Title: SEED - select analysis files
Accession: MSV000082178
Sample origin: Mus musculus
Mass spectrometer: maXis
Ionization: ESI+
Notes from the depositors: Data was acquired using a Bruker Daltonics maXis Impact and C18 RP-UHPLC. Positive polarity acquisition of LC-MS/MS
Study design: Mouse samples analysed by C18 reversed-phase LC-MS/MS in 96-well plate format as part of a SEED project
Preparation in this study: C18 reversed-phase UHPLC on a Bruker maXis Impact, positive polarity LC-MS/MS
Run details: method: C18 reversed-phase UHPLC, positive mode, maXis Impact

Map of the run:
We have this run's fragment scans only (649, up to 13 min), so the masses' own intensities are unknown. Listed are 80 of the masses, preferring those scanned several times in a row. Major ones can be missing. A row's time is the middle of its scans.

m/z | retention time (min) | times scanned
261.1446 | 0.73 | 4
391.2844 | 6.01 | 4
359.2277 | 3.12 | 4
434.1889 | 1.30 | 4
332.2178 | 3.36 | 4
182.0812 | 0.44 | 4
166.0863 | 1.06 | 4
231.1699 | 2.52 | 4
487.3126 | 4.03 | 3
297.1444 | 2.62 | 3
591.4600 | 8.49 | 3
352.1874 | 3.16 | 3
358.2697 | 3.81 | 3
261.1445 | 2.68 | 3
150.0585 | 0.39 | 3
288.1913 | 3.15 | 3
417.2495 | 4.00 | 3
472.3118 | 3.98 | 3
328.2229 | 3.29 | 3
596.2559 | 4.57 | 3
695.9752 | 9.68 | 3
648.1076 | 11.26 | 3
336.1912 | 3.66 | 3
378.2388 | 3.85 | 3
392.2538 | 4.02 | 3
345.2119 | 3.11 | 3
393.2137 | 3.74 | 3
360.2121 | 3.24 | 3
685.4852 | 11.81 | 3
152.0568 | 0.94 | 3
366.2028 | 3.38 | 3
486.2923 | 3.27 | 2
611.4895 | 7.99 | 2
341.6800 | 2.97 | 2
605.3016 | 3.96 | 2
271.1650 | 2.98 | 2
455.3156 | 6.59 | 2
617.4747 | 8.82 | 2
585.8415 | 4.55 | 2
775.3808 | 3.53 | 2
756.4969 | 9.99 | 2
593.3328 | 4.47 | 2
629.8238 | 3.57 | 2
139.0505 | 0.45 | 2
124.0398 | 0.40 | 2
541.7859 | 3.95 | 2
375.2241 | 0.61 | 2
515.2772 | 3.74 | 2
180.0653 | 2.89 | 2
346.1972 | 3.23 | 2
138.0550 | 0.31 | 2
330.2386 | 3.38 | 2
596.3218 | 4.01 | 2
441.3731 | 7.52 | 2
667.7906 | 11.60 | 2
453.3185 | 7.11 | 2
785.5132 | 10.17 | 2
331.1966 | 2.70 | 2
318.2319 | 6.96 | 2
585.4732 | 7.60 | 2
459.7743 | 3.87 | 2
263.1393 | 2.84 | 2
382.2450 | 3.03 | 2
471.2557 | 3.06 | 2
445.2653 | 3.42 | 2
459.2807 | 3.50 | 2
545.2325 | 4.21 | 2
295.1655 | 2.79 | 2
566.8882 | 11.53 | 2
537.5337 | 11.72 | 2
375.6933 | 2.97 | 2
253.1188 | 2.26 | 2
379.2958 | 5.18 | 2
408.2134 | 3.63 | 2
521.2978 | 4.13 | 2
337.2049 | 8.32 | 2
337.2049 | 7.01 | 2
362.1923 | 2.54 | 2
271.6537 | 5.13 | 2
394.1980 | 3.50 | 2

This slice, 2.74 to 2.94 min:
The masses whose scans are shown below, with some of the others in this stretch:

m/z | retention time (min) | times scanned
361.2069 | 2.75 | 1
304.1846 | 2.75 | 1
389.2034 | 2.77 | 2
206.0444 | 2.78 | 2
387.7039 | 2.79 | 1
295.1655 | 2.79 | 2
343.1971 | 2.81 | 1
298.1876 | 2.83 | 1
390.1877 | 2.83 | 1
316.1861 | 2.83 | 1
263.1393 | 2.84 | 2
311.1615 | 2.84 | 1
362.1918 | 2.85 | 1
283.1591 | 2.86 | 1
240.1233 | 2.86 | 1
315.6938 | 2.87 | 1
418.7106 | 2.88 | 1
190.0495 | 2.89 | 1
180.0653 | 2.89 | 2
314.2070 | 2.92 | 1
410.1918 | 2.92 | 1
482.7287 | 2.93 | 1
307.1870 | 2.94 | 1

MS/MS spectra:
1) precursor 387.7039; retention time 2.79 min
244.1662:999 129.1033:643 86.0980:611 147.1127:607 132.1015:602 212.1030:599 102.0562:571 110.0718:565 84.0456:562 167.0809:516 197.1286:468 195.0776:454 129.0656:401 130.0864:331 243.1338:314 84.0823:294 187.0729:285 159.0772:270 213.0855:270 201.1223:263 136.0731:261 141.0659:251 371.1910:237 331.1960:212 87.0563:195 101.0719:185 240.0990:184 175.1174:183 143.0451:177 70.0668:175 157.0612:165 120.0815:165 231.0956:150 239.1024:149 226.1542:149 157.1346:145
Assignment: Small ions: 159.0772 C6H11N2O3+, 157.0612 C6H9N2O3+, 147.1127 C6H15N2O2+, 143.0451 C5H7N2O3+, 141.0659 C6H9N2O2+, 130.0864 C6H12NO2+, 129.0656 C5H9N2O2+, 110.0718 C5H8N3+.

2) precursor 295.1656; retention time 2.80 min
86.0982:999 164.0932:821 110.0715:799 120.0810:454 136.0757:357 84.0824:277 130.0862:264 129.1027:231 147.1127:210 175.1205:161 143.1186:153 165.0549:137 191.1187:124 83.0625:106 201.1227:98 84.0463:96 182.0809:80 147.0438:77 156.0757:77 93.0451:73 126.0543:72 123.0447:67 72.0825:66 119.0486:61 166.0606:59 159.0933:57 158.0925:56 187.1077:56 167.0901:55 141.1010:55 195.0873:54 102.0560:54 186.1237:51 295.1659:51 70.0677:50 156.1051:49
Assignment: Tentative composition C15H23N2O4+.

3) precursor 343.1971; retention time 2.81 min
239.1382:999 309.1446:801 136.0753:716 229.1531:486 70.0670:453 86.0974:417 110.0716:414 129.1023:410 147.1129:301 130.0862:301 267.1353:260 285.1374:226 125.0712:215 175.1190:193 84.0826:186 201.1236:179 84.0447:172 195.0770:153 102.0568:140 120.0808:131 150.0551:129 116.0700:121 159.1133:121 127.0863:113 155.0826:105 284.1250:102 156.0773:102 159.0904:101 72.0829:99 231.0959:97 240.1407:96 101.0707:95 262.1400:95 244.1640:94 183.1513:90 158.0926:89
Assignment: Ion C15H27N4O5+, likely [M+H]+ of C15H26N4O5; structure open. Confidence 0.87.
Fragment ions:
m/z 84.0447 C4H6NO+
m/z 86.0974 C5H12N+
m/z 101.0707 C4H9N2O+
m/z 110.0716 C5H8N3+
m/z 116.0700 C5H10NO2+
m/z 125.0712 C6H9N2O+
m/z 127.0863 C6H11N2O+
m/z 130.0862 C6H12NO2+
m/z 147.1129 C6H15N2O2+
m/z 150.0551 C8H8NO2+
m/z 155.0826 C7H11N2O2+
m/z 156.0773 C6H10N3O2+
m/z 158.0926 C6H12N3O2+
m/z 159.1133 C7H15N2O2+
m/z 175.1190 C6H15N4O2+
m/z 195.0770 C9H11N2O3+
m/z 201.1236 C9H17N2O3+
m/z 262.1400 C10H20N3O5+
m/z 267.1353 C13H19N2O4+
m/z 284.1250 C12H18N3O5+

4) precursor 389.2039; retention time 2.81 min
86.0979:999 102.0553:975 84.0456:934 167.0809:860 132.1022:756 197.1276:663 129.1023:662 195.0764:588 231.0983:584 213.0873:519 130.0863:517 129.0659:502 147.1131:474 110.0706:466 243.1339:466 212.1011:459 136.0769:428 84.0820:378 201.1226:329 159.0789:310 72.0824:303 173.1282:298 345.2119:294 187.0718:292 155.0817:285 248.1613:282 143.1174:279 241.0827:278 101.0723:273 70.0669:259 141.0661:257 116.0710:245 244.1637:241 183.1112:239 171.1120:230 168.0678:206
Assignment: Ion formula C16H29N4O7+; adduct and structure open. Confidence 1.00.
Fragment ions:
m/z 102.0553 C4H8NO2+
m/z 110.0706 C5H8N3+
m/z 116.0710 C5H10NO2+
m/z 129.0659 C5H9N2O2+
m/z 130.0863 C6H12NO2+
m/z 132.1022 C6H14NO2+
m/z 141.0661 C6H9N2O2+
m/z 143.1174 C7H15N2O+
m/z 147.1131 C6H15N2O2+
m/z 155.0817 C7H11N2O2+
m/z 159.0789 C9H9N3+•
m/z 167.0809 C8H11N2O2+
m/z 168.0678 C11H8N2+•
m/z 173.1282 C8H17N2O2+
m/z 187.0718 C7H11N2O4+
m/z 195.0764 C9H11N2O3+
m/z 213.0873 C9H13N2O4+
m/z 231.0983 C9H15N2O5+
m/z 241.0827 C10H13N2O5+
m/z 243.1339 C11H19N2O4+
m/z 248.1613 C10H22N3O4+

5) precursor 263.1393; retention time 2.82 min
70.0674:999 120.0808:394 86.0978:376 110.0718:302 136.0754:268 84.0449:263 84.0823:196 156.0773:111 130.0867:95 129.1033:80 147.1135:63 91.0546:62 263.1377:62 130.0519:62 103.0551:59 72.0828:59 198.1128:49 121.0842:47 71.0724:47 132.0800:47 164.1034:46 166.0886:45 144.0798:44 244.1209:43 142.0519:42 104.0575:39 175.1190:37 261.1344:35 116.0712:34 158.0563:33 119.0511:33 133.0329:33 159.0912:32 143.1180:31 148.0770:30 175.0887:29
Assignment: Tentative composition C14H19N2O3+. May be an in-source fragment.

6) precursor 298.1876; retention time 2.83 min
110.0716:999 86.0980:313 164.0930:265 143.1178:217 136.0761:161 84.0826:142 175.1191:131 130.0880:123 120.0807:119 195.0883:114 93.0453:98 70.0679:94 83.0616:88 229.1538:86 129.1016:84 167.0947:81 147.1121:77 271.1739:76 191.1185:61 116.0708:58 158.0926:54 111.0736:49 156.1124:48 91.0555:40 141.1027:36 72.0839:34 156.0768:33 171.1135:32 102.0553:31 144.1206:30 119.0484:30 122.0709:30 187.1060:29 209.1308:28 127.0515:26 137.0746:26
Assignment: Tentative composition C13H24N5O3+. This spectrum alone may not be enough to confirm it. Confidence 0.59.
Fragment ions:
m/z 93.0453 C5H5N2+
m/z 110.0716 C5H8N3+
m/z 116.0708 C5H10NO2+
m/z 143.1178 C7H15N2O+
m/z 158.0926 C6H12N3O2+
m/z 164.0930 C7H10N5+
m/z 175.1191 C6H15N4O2+
m/z 191.1185 C11H15N2O+
m/z 195.0883 C8H11N4O2+

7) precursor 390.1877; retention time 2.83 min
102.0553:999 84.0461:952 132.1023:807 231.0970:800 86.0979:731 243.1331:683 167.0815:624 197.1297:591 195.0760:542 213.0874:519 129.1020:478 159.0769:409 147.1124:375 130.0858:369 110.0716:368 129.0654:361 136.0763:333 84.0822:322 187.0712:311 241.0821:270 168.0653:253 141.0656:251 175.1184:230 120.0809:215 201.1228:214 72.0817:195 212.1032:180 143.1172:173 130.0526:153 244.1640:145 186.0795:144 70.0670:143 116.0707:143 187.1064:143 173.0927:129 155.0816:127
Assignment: Tentative composition C16H28N3O8+. Confidence 0.69.
Candidates for C16H27N3O8 [M+H]+, with the chance of each:
Glu-Glu-Leu, CC(C)CC(NC(=O)C(CCC(=O)O)NC(=O)C(N)CCC(=O)O)C(=O)O 8%
Glu-Glu-Ile, CCC(C)C(NC(=O)C(CCC(=O)O)NC(=O)C(N)CCC(=O)O)C(=O)O 5%
not listed 87%
Fragment ions:
m/z 72.0817 C4H10N+
m/z 102.0553 C4H8NO2+
m/z 110.0716 C5H8N3+
m/z 116.0707 C5H10NO2+
m/z 129.0654 C5H9N2O2+
m/z 130.0526 C8H6N2+•
m/z 130.0858 C6H12NO2+
m/z 132.1023 C6H14NO2+
m/z 141.0656 C6H9N2O2+
m/z 143.1172 C7H15N2O+
m/z 147.1124 C6H15N2O2+
m/z 155.0816 C7H11N2O2+
m/z 159.0769 C6H11N2O3+
m/z 167.0815 C8H11N2O2+
m/z 168.0653 C8H10NO3+
m/z 173.0927 C7H13N2O3+
m/z 186.0795 C11H10N2O+•
m/z 187.0712 C7H11N2O4+
m/z 195.0760 C9H11N2O3+
m/z 197.1297 C10H17N2O2+
m/z 201.1228 C9H17N2O3+
m/z 212.1032 C9H14N3O3+
m/z 213.0874 C9H13N2O4+
m/z 241.0821 C10H13N2O5+

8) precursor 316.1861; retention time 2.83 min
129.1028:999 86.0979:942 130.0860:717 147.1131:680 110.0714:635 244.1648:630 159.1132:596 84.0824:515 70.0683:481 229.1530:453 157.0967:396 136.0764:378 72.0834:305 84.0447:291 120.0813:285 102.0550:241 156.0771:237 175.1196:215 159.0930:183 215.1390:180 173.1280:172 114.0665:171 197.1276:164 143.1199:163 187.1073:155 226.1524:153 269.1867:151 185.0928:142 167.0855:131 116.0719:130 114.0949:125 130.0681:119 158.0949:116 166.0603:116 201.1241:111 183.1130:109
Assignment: Ion C14H26N3O5+, likely [M+H]+ of C14H25N3O5; structure open. Confidence 0.75.
Fragment ions:
m/z 84.0447 C4H6NO+
m/z 102.0550 C4H8NO2+
m/z 110.0714 C5H8N3+
m/z 114.0665 C4H8N3O+
m/z 130.0860 C6H12NO2+
m/z 147.1131 C6H15N2O2+
m/z 156.0771 C6H10N3O2+
m/z 157.0967 C7H13N2O2+
m/z 159.0930 C10H11N2+
m/z 159.1132 C7H15N2O2+
m/z 167.0855 C13H11+
m/z 173.1280 C8H17N2O2+
m/z 183.1130 C9H15N2O2+
m/z 185.0928 C8H13N2O3+
m/z 187.1073 C8H15N2O3+
m/z 201.1241 C9H17N2O3+
m/z 215.1390 C10H19N2O3+

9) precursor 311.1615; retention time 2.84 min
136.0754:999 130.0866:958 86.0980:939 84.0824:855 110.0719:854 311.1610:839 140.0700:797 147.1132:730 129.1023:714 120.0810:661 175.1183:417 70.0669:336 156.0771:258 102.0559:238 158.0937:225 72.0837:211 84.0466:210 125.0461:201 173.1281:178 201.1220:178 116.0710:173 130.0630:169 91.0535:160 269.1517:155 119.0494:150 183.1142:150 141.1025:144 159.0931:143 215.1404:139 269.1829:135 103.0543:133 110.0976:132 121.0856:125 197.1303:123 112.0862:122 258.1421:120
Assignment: Precursor loses C2H2O to 269.1517. Small ions: 147.1132 C6H15N2O2+, 141.1025 C7H13N2O+, 130.0866 C6H12NO2+, 116.0710 C5H10NO2+, 103.0543 C8H7+.

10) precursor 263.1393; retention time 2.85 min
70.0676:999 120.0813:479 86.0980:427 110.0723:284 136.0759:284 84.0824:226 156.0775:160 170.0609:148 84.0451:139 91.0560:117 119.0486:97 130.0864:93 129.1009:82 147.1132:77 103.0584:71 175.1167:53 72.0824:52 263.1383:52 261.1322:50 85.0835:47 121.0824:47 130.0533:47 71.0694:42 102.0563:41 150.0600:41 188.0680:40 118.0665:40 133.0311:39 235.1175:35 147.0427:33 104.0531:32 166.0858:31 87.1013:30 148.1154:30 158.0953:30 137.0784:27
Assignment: Tentative composition C14H19N2O3+. May be an in-source fragment. Much of the strong signal is not assigned to this ion.

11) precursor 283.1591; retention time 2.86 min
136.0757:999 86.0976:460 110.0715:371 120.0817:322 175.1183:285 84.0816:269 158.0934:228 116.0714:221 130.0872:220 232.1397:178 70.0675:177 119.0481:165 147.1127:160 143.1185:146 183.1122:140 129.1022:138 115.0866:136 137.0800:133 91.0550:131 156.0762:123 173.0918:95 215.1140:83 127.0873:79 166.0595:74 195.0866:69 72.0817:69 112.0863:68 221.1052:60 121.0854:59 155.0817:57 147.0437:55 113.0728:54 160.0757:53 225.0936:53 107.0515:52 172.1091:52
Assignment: Small ions: 143.1185 C7H15N2O+, 127.0873 C6H11N2O+, 115.0866 C5H11N2O+, 110.0715 C5H8N3+, 91.0550 C7H7+.

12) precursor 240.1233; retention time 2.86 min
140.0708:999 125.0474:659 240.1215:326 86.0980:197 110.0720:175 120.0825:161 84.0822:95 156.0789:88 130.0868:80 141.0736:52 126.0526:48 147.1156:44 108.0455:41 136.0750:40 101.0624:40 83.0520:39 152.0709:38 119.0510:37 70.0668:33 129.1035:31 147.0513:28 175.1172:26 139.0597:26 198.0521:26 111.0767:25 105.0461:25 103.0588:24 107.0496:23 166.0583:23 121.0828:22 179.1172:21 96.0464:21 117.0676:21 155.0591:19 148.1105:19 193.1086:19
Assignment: Ion C12H18NO4+, likely [M+H]+ of C12H17NO4; structure open. This scan alone may not settle the call. Confidence 0.90.
Fragment ions:
m/z 108.0455 C6H6NO+
m/z 125.0474 C6H7NO2+•
m/z 130.0868 C6H12NO2+
m/z 140.0708 C7H10NO2+
m/z 240.1215 precursor

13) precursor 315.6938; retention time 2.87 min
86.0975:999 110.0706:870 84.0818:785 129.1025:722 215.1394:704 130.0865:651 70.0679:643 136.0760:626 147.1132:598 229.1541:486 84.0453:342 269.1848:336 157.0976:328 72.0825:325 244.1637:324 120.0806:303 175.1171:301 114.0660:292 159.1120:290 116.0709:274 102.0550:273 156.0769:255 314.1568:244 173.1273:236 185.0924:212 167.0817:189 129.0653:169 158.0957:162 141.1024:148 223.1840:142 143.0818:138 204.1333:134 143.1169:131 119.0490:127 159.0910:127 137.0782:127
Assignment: Small ions: 114.0660 C4H8N3O+, 102.0550 C4H8NO2+.

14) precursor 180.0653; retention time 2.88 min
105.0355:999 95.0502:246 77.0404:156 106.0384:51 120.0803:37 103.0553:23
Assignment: Ion formula C9H10NO3+; adduct and structure open. This scan alone may not settle the call. Much of the strong signal is not assigned to this ion.

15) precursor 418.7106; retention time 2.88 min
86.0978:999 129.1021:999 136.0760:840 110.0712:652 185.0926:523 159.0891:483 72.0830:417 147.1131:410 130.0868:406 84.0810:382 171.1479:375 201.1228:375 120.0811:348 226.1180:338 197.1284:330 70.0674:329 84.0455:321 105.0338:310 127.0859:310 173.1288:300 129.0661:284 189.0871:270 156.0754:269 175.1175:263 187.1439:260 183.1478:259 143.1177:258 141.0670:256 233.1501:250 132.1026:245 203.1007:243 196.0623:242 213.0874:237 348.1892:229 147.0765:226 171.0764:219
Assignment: Small ions: 173.1288 C8H17N2O2+, 171.0764 C7H11N2O3+, 147.1131 C6H15N2O2+, 147.0765 C5H11N2O3+, 132.1026 C6H14NO2+, 130.0868 C6H12NO2+, 129.0661 C5H9N2O2+, 110.0712 C5H8N3+, 84.0810 C5H10N+.

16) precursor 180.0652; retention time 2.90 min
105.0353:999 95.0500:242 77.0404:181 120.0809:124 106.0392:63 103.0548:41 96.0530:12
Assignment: Ion formula C9H10NO3+; adduct and structure open. May be an in-source fragment. Much of the strong signal is not assigned to this ion.

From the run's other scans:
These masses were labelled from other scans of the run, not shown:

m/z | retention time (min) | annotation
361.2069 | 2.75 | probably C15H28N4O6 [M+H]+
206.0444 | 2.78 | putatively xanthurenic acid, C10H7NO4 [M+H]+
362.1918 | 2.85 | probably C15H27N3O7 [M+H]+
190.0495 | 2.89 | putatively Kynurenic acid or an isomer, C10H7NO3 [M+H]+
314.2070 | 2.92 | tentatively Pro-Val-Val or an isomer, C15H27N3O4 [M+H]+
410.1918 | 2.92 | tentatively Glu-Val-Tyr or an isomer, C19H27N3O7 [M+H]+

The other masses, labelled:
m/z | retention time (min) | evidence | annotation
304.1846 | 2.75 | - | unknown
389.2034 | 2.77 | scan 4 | C16H29N4O7+
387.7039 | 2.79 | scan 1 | unknown
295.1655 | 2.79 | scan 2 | tentatively C15H23N2O4+
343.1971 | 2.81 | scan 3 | probably C15H26N4O5 [M+H]+
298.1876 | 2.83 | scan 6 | tentatively C13H24N5O3+
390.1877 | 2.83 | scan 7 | tentatively C16H28N3O8+
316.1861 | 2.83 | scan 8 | probably C14H25N3O5 [M+H]+
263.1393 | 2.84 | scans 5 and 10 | tentatively C14H19N2O3+
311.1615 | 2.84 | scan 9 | unknown
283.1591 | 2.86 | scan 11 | unknown
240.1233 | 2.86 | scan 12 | probably C12H17NO4 [M+H]+
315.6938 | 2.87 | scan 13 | unknown
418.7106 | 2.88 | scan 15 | unknown
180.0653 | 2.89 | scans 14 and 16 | probably C9H10NO3+ (the spectrum may be mixed)
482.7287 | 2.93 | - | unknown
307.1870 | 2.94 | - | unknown